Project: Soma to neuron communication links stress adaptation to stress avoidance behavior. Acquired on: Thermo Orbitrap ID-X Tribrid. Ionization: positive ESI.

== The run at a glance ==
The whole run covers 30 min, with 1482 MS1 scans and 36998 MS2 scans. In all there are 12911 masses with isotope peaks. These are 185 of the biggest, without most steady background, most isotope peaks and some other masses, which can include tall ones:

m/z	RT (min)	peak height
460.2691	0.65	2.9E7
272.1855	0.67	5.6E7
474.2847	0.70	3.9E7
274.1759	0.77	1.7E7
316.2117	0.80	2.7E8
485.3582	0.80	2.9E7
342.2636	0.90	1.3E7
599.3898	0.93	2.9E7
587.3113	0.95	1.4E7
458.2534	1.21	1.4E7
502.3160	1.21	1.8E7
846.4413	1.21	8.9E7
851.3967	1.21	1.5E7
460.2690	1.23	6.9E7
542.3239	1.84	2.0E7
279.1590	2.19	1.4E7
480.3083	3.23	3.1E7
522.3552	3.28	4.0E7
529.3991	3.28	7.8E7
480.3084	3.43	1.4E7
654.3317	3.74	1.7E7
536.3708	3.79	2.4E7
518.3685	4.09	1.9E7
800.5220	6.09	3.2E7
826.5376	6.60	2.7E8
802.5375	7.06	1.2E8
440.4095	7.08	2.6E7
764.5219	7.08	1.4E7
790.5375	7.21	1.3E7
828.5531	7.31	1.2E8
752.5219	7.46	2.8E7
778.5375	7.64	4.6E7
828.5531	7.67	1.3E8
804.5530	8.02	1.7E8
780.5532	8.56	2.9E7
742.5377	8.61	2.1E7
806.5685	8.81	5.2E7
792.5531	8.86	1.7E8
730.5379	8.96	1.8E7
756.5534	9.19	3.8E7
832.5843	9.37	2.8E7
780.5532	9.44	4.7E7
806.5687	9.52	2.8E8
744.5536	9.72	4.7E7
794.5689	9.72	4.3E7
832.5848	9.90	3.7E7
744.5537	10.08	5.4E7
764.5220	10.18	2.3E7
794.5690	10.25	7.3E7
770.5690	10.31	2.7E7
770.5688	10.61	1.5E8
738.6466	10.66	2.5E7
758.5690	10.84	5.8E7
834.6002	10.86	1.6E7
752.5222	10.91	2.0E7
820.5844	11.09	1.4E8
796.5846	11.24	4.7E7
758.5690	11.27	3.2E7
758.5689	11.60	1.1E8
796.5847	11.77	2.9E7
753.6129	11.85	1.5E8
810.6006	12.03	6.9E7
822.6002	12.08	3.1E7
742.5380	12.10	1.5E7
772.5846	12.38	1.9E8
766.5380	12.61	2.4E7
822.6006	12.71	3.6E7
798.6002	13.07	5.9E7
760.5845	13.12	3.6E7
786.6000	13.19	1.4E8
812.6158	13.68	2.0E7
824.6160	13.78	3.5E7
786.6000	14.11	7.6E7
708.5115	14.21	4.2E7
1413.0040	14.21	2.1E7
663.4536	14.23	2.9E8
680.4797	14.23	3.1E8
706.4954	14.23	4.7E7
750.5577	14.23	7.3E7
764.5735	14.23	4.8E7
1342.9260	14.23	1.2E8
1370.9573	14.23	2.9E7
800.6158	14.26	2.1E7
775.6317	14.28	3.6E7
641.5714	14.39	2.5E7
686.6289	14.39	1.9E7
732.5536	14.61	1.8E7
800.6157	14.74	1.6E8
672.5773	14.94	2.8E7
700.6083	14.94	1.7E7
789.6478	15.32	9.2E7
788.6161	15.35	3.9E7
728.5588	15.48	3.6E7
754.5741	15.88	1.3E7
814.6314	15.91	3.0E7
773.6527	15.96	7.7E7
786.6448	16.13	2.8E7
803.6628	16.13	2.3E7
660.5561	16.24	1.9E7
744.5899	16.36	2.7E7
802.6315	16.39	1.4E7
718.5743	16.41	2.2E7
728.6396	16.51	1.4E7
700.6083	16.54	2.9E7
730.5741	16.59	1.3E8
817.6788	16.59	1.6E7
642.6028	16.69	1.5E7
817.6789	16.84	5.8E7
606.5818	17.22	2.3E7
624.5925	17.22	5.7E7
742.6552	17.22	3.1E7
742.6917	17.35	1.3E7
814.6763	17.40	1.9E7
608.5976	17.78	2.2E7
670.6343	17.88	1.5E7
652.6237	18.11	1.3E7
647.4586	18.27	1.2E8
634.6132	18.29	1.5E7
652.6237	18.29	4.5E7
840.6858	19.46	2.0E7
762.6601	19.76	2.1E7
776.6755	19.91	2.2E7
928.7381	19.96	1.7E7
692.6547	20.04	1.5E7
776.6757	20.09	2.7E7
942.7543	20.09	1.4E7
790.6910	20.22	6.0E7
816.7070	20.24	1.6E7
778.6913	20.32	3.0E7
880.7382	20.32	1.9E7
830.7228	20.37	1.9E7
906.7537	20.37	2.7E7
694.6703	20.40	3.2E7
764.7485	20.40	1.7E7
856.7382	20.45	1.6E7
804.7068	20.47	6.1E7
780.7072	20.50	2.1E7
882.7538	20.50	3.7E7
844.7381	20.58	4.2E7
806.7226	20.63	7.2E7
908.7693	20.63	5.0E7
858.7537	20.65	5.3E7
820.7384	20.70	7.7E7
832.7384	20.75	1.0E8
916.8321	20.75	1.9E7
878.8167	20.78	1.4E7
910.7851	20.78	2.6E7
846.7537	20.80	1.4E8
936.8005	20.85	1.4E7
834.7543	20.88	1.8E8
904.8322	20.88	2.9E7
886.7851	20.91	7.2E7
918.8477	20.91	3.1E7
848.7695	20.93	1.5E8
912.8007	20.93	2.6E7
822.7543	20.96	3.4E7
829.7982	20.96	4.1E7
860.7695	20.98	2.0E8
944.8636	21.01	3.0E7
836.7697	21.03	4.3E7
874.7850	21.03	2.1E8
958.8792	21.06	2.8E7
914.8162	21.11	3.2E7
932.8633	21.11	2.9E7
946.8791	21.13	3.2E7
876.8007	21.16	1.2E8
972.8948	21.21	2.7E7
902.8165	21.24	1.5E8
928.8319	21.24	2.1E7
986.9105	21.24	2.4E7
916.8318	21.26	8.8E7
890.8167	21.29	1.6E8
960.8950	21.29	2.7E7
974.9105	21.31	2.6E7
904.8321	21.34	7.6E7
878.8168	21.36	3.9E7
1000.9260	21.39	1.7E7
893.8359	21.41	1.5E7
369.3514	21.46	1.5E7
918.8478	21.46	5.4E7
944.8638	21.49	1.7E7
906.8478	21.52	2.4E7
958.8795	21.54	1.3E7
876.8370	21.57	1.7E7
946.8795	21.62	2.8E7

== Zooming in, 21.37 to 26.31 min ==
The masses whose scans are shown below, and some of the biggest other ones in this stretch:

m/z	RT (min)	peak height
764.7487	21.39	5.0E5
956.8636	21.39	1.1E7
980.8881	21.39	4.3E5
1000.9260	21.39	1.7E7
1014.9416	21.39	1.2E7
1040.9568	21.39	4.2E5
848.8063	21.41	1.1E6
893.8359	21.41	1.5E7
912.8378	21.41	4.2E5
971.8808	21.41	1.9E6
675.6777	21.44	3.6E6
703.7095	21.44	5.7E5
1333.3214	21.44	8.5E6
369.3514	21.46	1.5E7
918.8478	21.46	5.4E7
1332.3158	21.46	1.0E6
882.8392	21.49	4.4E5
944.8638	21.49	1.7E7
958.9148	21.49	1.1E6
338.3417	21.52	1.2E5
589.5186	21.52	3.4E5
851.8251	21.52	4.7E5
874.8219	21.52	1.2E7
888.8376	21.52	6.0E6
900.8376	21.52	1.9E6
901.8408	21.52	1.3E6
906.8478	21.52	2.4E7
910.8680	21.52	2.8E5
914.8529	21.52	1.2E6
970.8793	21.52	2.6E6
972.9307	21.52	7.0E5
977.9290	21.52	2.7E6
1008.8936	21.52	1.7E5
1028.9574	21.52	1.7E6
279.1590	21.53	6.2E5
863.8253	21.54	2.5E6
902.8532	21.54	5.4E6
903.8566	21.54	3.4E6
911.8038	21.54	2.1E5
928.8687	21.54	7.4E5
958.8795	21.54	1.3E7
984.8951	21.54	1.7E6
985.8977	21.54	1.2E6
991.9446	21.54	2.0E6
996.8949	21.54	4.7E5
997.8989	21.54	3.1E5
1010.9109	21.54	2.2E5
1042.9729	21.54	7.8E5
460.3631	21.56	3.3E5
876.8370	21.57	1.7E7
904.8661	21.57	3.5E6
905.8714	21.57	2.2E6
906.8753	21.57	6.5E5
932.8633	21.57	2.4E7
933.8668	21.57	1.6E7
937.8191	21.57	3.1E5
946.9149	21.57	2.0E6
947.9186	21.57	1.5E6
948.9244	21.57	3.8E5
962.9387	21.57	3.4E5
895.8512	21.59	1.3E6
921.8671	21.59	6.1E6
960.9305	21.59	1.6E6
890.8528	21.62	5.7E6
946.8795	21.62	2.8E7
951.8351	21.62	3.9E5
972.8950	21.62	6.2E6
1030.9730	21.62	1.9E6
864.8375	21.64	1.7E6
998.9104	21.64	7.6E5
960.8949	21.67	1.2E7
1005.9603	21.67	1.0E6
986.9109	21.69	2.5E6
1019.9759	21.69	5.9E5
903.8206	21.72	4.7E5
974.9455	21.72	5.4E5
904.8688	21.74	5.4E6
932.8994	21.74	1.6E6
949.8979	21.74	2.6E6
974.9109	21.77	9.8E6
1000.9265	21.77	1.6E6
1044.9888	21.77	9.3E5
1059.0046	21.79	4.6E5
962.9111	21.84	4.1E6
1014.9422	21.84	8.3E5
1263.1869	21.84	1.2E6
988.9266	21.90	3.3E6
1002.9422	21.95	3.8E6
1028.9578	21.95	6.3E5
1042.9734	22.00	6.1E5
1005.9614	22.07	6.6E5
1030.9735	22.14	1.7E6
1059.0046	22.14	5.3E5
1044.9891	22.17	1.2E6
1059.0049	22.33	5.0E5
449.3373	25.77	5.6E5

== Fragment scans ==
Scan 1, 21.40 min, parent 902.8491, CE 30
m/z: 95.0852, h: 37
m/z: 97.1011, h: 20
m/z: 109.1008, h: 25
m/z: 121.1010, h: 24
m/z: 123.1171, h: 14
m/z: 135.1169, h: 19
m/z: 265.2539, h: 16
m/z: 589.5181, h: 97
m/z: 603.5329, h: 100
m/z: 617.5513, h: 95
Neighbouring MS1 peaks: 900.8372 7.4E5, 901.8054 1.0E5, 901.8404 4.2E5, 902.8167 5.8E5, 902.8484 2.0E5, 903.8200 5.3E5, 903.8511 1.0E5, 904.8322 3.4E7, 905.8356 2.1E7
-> Small ions: 135.1169 C10H15+, 123.1171 C9H15+, 121.1010 C9H13+, 109.1008 C8H13+, 97.1011 C7H13+, 95.0852 C7H11+. No formula scored well. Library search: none. The spectrum may be mixed.

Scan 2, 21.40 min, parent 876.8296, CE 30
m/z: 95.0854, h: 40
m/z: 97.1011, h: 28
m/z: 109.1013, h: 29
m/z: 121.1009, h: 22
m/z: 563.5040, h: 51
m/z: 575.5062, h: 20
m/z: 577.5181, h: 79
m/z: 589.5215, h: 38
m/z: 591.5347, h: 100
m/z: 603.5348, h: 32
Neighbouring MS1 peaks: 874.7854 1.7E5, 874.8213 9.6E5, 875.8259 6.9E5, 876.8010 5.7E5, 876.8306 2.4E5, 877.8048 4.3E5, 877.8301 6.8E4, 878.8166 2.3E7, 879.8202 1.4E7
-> Small ions: 121.1009 C9H13+, 109.1013 C8H13+, 97.1011 C7H13+, 95.0854 C7H11+. No formula scored well. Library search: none. The spectrum may be mixed.

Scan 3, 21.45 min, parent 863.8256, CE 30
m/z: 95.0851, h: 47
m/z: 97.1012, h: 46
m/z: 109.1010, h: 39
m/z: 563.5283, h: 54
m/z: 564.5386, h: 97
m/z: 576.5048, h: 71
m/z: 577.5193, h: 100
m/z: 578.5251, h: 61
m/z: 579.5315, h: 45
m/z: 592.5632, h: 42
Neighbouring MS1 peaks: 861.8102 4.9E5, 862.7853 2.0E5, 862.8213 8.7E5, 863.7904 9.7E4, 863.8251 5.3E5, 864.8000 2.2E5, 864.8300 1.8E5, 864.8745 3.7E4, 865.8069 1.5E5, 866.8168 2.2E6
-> The ion is C55H108NO5+. What was isolated is the M+1 isotope of that ion.

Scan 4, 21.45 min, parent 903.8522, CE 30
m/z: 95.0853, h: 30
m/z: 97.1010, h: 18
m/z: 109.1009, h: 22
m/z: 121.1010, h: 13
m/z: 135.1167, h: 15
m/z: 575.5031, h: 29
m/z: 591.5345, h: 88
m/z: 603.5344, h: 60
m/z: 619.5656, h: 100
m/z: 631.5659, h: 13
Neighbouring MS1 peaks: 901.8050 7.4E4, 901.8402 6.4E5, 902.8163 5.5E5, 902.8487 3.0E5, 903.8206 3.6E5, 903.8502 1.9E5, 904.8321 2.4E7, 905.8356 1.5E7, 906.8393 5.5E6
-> Small ions: 135.1167 C10H15+, 121.1010 C9H13+, 109.1009 C8H13+, 97.1010 C7H13+, 95.0853 C7H11+. No formula scored well. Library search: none. The spectrum may be mixed.

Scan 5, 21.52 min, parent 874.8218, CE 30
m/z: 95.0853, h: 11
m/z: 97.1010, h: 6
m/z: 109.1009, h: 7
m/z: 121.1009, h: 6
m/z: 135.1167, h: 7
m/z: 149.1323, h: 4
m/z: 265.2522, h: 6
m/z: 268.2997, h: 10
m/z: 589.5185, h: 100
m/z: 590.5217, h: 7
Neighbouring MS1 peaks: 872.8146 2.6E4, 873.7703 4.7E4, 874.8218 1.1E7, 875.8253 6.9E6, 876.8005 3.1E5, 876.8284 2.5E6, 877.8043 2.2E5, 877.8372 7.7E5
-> Ion formula probably C56H108NO5+.
Peak assignments:
- 95.0853 = C7H11+
- 97.1010 = C7H13+
- 109.1009 = C8H13+
- 121.1009 = C9H13+
- 135.1167 = C10H15+
- 265.2522 = C18H33O+
- 268.2997 = C18H38N+
- 589.5185 = C38H69O4+

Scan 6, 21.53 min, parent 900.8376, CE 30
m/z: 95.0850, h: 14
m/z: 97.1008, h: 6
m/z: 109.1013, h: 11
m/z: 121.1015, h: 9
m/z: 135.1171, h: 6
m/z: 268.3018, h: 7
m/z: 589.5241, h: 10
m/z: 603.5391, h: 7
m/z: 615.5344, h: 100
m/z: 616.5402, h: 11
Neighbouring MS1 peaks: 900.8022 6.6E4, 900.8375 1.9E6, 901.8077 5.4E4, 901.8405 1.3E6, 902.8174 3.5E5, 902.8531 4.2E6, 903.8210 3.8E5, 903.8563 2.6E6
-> Ion formula probably C58H110NO5+.
Peak assignments:
- 95.0850 = C7H11+
- 97.1008 = C7H13+
- 109.1013 = C8H13+
- 121.1015 = C9H13+
- 135.1171 = C10H15+
- 615.5344 = C40H71O4+

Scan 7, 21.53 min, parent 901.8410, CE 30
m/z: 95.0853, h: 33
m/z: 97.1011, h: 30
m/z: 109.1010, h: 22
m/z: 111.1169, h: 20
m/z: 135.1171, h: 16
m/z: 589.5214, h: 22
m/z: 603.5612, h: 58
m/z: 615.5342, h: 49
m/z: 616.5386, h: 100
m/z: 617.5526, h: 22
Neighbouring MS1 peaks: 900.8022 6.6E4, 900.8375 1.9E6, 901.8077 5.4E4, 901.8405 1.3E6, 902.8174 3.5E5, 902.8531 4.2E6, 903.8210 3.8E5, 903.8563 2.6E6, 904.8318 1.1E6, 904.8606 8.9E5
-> Ion formula probably C58H110NO5+. What was isolated is the M+1 isotope of that ion.

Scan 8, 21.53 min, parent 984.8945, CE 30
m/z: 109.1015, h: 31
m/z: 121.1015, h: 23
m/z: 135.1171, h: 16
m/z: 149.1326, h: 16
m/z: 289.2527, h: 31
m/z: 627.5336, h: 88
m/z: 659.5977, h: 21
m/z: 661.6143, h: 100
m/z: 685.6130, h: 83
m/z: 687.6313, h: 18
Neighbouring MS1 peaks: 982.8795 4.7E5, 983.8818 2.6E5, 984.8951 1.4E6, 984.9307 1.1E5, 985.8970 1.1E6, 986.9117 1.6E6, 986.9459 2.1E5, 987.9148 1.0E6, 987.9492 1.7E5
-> The ion is C63H118NO6+.
Peak assignments:
- 109.1015 = C8H13+
- 121.1015 = C9H13+
- 135.1171 = C10H15+
- 149.1326 = C11H17+
- 289.2527 = C20H33O+
- 627.5336 = C41H71O4+
- 659.5977 = C43H79O4+
- 685.6130 = C45H81O4+

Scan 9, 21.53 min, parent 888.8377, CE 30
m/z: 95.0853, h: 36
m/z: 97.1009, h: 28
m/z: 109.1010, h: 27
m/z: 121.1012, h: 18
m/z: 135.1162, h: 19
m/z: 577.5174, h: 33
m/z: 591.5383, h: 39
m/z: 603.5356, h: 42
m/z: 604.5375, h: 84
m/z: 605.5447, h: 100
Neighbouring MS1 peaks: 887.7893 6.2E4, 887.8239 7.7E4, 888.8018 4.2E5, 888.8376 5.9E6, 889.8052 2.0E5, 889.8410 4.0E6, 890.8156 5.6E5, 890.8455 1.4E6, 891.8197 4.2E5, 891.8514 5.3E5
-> Ion formula probably C57H110NO5+.

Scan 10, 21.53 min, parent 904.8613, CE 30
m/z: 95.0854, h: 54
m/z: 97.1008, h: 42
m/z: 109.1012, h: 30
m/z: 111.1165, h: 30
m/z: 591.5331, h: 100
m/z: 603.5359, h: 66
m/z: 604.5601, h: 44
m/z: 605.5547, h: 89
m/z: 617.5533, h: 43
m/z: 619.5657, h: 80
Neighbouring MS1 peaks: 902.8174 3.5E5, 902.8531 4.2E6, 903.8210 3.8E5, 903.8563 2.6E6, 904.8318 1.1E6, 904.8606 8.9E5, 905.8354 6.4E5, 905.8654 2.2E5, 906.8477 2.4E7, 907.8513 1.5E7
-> Small ions: 111.1165 C8H15+, 109.1012 C8H13+, 97.1008 C7H13+, 95.0854 C7H11+. No formula scored well. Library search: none. The spectrum may be mixed.

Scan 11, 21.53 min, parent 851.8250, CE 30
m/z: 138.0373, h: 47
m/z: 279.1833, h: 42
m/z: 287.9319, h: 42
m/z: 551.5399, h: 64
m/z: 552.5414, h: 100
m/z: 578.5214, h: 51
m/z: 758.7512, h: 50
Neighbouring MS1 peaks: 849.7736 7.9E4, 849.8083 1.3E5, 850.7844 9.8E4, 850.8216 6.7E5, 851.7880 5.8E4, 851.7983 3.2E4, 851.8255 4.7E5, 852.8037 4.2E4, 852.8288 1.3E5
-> Ion formula probably C54H108NO5+. What was isolated is the M+1 isotope of that ion.

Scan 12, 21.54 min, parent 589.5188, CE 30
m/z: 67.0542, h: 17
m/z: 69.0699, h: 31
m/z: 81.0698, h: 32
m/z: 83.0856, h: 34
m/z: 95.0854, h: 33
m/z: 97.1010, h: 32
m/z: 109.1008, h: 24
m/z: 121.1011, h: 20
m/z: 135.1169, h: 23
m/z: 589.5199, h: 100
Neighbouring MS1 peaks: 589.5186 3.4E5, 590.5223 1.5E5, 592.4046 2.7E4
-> Appears at about the same time as scan 5, whose fragments include this mass, so it may be a piece formed before the scan. Without that clue: Ion formula probably C38H69O4+.
Peak assignments:
- 67.0542 = C5H7+
- 69.0699 = C5H9+
- 81.0698 = C6H9+
- 83.0856 = C6H11+
- 95.0854 = C7H11+
- 97.1010 = C7H13+
- 109.1008 = C8H13+
- 121.1011 = C9H13+
- 135.1169 = C10H15+
- 589.5199 = precursor

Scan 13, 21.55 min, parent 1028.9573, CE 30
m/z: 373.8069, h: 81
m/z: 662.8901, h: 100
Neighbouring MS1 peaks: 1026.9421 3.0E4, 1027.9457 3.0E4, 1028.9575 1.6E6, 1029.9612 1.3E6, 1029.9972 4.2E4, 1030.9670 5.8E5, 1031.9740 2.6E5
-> Ion formula probably C66H126NO6+. A better scan would help confirm this.

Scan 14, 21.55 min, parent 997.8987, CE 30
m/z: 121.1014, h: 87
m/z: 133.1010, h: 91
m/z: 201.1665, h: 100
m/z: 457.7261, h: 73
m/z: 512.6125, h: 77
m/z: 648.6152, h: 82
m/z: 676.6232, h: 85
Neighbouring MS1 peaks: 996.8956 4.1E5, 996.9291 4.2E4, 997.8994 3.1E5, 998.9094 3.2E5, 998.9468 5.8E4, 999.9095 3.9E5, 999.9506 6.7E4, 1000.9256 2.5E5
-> Ion formula probably C64H118NO6+. What was isolated is the M+1 isotope of that ion.

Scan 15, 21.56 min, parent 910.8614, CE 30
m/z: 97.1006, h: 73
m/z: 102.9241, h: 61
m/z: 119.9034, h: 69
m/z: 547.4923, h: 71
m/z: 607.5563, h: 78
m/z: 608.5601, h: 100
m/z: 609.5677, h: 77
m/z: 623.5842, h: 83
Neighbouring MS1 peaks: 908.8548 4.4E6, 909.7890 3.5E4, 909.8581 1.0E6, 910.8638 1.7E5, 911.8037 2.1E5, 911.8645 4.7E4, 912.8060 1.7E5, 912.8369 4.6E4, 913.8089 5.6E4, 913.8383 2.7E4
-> Ion formula probably C60H112NO4+. This ion alone may not settle the call.
Peak assignments:
- 97.1006 = C7H13+
- 608.5601 = C38H74NO4+

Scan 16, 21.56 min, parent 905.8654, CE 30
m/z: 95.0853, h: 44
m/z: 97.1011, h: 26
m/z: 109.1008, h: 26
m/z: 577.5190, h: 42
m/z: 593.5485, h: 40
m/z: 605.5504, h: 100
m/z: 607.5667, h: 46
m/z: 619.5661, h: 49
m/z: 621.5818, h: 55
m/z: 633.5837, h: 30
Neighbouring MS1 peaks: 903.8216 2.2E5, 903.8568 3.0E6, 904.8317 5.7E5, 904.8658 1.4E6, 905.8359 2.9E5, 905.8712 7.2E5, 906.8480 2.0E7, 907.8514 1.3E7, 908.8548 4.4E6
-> Ion formula probably C57H113N2O5+. This ion alone may not settle the call.
Peak assignments:
- 95.0853 = C7H11+
- 97.1011 = C7H13+
- 109.1008 = C8H13+
- 577.5190 = C37H69O4+
- 593.5485 = C38H73O4+
- 605.5504 = C39H73O4+
- 607.5667 = C39H75O4+
- 619.5661 = C40H75O4+
- 621.5818 = C40H77O4+

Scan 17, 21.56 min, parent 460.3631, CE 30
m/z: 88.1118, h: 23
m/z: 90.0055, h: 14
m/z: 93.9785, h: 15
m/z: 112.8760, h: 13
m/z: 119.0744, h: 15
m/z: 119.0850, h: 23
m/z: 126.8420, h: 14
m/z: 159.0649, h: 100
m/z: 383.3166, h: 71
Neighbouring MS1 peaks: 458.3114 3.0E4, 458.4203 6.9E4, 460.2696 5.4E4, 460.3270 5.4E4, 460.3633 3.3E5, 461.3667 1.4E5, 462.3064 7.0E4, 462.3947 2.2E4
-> The ion is C25H50NO6+.
Peak assignments:
- 119.0850 = C9H11+
- 159.0649 = C7H11O4+

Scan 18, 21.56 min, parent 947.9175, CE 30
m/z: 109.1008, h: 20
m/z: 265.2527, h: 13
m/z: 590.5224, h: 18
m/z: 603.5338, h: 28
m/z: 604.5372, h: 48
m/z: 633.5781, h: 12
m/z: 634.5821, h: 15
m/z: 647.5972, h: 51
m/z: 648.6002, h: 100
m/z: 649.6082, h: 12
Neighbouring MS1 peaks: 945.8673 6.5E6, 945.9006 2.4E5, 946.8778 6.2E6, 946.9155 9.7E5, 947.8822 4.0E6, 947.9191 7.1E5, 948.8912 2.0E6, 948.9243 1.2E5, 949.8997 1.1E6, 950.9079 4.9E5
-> Small ions: 109.1008 C8H13+. No formula scored well. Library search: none. The spectrum may be mixed.

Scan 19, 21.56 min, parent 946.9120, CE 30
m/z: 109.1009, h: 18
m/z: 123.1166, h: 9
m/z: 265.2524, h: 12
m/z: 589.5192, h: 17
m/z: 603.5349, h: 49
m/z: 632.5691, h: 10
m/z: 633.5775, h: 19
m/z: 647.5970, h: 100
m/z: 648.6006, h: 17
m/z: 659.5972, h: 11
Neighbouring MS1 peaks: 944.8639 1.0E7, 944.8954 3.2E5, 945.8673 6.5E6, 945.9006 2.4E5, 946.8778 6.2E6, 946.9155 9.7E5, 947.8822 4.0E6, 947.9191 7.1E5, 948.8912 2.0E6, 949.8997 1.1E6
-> Small ions: 123.1166 C9H15+, 109.1009 C8H13+. No formula scored well. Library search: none. The spectrum may be mixed.

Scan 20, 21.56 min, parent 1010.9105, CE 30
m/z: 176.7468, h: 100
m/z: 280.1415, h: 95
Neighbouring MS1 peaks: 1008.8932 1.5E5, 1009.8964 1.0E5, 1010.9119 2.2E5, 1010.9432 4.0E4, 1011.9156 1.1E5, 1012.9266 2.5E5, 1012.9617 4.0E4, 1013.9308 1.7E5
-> Ion formula probably C65H120NO6+. A better scan would help confirm this. Some main peaks are unassigned, so the spectrum may be mixed.

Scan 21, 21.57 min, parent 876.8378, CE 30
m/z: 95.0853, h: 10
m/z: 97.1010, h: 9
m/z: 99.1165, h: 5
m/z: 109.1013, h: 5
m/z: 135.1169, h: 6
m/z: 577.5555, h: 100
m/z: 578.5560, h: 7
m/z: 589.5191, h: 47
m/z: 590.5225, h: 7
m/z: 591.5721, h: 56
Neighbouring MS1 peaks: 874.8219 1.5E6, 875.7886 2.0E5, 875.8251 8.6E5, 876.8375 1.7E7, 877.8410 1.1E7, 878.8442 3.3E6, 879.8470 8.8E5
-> Ion formula probably C56H110NO5+.

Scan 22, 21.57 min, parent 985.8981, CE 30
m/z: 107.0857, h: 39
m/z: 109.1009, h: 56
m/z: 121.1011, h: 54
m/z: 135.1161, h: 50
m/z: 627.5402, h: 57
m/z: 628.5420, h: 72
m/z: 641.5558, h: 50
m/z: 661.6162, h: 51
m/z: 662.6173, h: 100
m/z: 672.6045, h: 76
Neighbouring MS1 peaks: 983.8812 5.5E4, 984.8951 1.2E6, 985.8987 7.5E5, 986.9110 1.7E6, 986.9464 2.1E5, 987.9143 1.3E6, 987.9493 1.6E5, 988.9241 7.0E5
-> The ion is C63H118NO6+. Likely class: Glycerolipids. What was isolated is the M+1 isotope of that ion.

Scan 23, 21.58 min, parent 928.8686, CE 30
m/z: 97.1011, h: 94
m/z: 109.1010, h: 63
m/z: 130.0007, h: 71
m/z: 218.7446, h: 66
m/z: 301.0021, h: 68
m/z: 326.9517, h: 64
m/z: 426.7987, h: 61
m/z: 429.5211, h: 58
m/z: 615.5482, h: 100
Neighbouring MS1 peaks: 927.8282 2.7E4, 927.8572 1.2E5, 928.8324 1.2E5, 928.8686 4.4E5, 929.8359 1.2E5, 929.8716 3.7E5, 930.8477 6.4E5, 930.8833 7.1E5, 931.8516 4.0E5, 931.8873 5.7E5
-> Ion formula probably C60H114NO5+. A better scan would help confirm this. Some main peaks are unassigned, so the spectrum may be mixed.

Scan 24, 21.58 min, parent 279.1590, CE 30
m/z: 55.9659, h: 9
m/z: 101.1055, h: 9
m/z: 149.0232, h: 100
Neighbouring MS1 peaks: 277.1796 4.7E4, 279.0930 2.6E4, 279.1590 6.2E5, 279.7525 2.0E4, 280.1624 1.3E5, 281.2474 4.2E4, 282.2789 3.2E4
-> The ion is C16H23O4+.
Peak assignments:
- 149.0232 = C8H5O3+
Possible structures for C16H22O4 [M+H]+ (probability):
- Dibutyl phthalate, CCCCOC(=O)c1ccccc1C(=O)OCCCC (26%)
- Octyl hydrogen phthalate, CCCCCCCCOC(=O)c1ccccc1C(=O)O (5%)
- Diisobutyl phthalate, CC(C)COC(=O)c1ccccc1C(=O)OCC(C)C (5%)
- other (64%)

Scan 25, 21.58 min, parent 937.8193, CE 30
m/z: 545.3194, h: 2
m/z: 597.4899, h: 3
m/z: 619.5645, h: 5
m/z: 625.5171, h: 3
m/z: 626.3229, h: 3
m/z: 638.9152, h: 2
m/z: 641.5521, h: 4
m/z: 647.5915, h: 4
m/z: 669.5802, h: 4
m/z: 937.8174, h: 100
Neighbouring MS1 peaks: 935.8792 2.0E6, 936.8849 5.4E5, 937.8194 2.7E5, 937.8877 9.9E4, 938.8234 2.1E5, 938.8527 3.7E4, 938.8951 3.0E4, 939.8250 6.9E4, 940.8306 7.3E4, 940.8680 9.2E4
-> The ion is C59H110NaO6+. This ion alone may not settle the call.

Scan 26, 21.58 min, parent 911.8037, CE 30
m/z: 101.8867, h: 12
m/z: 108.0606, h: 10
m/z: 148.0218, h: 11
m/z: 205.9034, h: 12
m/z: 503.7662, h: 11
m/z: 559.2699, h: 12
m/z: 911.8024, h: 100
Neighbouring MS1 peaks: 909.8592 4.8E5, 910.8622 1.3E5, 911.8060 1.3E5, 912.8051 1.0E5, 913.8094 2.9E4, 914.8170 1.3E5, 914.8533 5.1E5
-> The ion is C57H108NaO6+. This ion alone may not settle the call.

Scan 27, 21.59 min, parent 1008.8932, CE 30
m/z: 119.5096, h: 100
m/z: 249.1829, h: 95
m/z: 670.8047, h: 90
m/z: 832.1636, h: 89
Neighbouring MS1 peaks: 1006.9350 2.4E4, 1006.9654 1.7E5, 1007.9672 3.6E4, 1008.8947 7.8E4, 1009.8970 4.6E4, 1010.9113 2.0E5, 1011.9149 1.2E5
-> Ion formula probably C65H118NO6+. A better scan would help confirm this. Some main peaks are unassigned, so the spectrum may be mixed.

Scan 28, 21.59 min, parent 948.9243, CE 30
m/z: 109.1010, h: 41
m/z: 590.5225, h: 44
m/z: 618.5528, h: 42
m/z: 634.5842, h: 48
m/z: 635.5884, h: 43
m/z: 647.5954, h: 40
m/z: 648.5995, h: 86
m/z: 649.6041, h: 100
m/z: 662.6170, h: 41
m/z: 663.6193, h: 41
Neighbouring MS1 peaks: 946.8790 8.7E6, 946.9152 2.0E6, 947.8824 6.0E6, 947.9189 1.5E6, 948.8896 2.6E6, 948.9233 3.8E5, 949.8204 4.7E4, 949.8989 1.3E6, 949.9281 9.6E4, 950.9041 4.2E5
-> Small ions: 109.1010 C8H13+. No formula scored well. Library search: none. The spectrum may be mixed.

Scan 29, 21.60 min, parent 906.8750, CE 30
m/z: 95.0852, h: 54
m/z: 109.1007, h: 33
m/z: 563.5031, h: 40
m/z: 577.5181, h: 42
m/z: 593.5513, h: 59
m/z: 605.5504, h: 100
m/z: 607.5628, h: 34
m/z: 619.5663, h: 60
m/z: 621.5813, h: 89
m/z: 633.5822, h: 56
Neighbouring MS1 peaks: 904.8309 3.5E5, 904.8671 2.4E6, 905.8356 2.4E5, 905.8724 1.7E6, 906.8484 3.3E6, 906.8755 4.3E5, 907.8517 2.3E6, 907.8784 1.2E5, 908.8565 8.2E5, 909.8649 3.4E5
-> Ion formula probably C58H114NO5+. The spectrum may be mixed.

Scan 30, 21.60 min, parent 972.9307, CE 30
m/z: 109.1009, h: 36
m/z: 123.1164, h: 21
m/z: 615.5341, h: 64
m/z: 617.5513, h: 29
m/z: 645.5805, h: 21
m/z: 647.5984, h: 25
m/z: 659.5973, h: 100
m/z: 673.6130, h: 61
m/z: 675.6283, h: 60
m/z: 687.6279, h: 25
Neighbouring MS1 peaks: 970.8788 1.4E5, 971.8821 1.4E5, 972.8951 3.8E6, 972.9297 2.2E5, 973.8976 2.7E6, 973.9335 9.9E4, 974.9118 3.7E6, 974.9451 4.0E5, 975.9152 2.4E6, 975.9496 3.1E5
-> Small ions: 123.1164 C9H15+, 109.1009 C8H13+. No formula scored well. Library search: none. The spectrum may be mixed.

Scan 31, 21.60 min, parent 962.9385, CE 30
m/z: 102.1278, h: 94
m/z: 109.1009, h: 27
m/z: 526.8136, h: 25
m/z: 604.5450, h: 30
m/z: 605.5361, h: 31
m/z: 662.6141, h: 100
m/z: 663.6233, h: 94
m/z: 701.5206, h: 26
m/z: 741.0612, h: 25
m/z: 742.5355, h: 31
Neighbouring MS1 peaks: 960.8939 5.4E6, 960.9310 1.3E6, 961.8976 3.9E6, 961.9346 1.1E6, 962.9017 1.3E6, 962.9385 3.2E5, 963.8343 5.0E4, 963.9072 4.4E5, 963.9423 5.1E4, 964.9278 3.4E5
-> Small ions: 109.1009 C8H13+, 102.1278 C6H16N+. No formula scored well. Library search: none. The spectrum may be mixed.

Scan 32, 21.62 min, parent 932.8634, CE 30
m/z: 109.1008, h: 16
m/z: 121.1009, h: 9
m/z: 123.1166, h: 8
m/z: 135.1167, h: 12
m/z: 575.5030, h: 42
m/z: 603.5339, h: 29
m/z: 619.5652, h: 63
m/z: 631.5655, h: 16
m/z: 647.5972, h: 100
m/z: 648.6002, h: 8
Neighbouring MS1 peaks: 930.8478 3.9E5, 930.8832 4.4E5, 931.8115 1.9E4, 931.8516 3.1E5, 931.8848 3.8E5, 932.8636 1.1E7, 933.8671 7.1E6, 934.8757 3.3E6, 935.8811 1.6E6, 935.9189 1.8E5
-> Lipid: TG 56:2 (C59H110O6, [M+NH4]+).
Peak assignments:
- 109.1008 = C8H13+
- 121.1009 = C9H13+
- 123.1166 = C9H15+
- 135.1167 = C10H15+
- 575.5030 = C37H67O4+
- 603.5339 = C39H71O4+
- 619.5652 = C40H75O4+
- 631.5655 = C41H75O4+
- 647.5972 = C42H79O4+

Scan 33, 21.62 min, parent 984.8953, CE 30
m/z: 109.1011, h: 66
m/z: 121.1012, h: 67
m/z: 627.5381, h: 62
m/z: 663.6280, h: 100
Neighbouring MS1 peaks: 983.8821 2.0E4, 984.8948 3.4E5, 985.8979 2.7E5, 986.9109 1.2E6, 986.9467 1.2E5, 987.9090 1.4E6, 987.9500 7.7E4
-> C63H118NO6+; most likely C63H114O6 as [M+NH4]+. No structure assigned.
Peak assignments:
- 109.1011 = C8H13+
- 121.1012 = C9H13+
- 663.6280 = C43H83O4+

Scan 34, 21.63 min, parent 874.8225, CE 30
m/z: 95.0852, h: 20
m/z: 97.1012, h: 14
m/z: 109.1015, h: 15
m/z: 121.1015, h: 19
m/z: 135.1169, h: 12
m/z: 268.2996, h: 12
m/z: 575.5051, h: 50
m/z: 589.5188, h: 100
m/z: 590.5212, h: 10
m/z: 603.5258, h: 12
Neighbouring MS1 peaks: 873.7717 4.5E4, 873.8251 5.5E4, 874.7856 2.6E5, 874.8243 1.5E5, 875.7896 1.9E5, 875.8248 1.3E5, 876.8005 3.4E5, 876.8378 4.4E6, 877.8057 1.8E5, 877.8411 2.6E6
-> Small ions: 135.1169 C10H15+, 97.1012 C7H13+, 95.0852 C7H11+. No formula scored well. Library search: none. The spectrum may be mixed.

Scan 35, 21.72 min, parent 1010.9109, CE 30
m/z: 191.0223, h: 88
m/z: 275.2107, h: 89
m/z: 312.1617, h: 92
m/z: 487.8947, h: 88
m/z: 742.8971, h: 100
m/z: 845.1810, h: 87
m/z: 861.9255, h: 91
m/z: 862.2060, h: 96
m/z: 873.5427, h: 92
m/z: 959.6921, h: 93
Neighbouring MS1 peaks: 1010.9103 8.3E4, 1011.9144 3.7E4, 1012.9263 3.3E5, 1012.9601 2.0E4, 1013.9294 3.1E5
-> Ion formula probably C63H121NNaO6+. This ion alone may not settle the call. Some main peaks are unassigned, so the spectrum may be mixed.

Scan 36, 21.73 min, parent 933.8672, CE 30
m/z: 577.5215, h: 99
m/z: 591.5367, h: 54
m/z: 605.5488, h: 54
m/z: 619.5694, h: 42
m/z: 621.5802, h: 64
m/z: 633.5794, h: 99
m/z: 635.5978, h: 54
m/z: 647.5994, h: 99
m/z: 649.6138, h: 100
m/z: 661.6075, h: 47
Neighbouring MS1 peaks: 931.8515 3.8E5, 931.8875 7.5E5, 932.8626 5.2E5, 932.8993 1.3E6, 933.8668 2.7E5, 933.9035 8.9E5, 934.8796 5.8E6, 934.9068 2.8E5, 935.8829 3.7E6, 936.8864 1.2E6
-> The ion is C59H114NO6+. What was isolated is the M+1 isotope of that ion. The spectrum may be mixed.

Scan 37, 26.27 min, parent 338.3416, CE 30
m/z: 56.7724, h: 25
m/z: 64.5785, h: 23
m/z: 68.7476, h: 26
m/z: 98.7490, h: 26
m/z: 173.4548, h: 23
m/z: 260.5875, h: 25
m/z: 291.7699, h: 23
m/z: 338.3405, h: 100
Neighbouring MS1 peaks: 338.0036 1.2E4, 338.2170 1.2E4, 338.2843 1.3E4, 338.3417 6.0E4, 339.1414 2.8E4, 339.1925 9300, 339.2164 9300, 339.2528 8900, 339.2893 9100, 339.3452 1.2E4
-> Ion formula probably C22H44NO+. A better scan would help confirm this. Some main peaks are unassigned, so the spectrum may be mixed. The spectrum may be mixed.

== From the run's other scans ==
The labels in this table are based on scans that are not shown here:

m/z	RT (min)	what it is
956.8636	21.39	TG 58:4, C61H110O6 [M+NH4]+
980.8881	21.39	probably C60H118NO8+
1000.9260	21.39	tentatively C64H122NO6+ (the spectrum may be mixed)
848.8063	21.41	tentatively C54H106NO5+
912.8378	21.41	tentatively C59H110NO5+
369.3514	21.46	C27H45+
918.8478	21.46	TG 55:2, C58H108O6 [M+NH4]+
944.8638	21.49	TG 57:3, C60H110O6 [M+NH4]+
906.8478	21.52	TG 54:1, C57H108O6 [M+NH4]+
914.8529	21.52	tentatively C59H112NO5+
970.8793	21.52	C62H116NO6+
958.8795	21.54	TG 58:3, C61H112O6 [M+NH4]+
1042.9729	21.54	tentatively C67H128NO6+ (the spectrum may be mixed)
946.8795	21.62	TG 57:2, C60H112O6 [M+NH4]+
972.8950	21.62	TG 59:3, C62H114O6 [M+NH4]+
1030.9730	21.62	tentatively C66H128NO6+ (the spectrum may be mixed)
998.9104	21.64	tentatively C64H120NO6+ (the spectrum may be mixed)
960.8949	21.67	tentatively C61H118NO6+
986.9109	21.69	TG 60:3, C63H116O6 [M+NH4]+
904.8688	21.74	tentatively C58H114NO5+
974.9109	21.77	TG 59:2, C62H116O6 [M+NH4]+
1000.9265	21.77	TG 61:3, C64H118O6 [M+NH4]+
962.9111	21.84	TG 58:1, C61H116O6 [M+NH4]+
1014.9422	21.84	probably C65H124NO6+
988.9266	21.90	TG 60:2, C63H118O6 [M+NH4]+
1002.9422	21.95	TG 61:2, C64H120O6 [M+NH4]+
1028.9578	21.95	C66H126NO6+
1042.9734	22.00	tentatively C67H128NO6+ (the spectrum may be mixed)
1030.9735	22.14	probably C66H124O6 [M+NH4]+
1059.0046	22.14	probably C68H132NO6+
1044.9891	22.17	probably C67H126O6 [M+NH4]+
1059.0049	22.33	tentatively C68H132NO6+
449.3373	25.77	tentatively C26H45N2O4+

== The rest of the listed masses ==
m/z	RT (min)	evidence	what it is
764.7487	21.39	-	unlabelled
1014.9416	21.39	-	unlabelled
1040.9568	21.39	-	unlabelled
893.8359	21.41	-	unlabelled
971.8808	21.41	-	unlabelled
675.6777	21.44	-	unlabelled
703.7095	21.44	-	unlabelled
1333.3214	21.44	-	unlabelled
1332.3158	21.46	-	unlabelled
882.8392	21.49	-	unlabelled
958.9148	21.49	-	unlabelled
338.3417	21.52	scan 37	tentatively C22H44NO+ (the spectrum may be mixed)
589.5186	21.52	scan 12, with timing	C38H69O4+, probably an in-source fragment of the molecule that gives 874.8219 (tentatively C56H108NO5+)
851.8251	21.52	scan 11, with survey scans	probably an isotope peak of 850.8218
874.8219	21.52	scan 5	tentatively C56H108NO5+
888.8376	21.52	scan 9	tentatively C57H110NO5+
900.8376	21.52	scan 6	tentatively C58H110NO5+
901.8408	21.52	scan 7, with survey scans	probably an isotope peak of 900.8376
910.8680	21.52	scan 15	tentatively C60H112NO4+
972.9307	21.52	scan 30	unlabelled
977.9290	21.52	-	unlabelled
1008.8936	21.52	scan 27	tentatively C65H118NO6+ (the spectrum may be mixed)
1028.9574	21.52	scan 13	tentatively C66H126NO6+
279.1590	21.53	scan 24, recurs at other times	C16H23O4+ (perhaps background, or a peak's tail)
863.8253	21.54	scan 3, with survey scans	probably an isotope peak of 862.8218
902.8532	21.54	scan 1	unlabelled
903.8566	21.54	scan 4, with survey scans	probably an isotope peak of 902.8532
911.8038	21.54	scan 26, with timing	probably [M+Na]+ of the molecule that gives 906.8478 (TG 54:1)
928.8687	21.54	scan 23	tentatively C60H114NO5+ (the spectrum may be mixed)
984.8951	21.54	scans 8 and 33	probably C63H114O6 [M+NH4]+
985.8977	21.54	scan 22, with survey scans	probably an isotope peak of 984.8951
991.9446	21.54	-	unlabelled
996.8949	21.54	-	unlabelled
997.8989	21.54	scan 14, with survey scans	probably an isotope peak of 996.8949
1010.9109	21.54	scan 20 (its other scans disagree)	tentatively C65H120NO6+ (the spectrum may be mixed)
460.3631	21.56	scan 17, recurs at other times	C25H50NO6+ (perhaps background, or a peak's tail)
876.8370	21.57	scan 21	tentatively C56H110NO5+
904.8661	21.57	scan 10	unlabelled
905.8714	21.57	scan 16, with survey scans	probably an isotope peak of 904.8661, and not the ion that its scan alone suggests
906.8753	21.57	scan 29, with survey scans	probably an isotope peak of 904.8661
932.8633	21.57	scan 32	TG 56:2, C59H110O6 [M+NH4]+
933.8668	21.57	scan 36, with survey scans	probably an isotope peak of 932.8633
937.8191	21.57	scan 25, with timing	probably [M+Na]+ of the molecule that gives 932.8633 (TG 56:2)
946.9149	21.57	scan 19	unlabelled
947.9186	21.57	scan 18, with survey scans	probably an isotope peak of 946.9149
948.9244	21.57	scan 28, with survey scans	probably an isotope peak of 946.9149
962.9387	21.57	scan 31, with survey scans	probably an isotope peak of 960.9305
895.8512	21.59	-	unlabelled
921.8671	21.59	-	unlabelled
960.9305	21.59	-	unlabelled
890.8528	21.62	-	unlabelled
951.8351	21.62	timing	probably [M+Na]+ of the molecule that gives 946.8795 (TG 57:2)
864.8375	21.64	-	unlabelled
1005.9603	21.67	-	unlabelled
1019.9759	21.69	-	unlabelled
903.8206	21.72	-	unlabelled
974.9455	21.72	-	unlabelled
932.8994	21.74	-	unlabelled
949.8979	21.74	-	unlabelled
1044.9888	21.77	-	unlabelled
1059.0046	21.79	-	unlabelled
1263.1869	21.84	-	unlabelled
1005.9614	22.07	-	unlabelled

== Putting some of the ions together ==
- At 21.52 min, 2 masses probably come from one molecule, TG 54:1 (C57H108O6): 906.8478 [M+NH4]+ and 911.8038 [M+Na]+.
- At 21.57 min, 2 masses probably come from one molecule, TG 56:2 (C59H110O6): 932.8633 [M+NH4]+ and 937.8191 [M+Na]+.
- At 21.62 min, 2 masses probably come from one molecule, TG 57:2 (C60H112O6): 946.8795 [M+NH4]+ and 951.8351 [M+Na]+.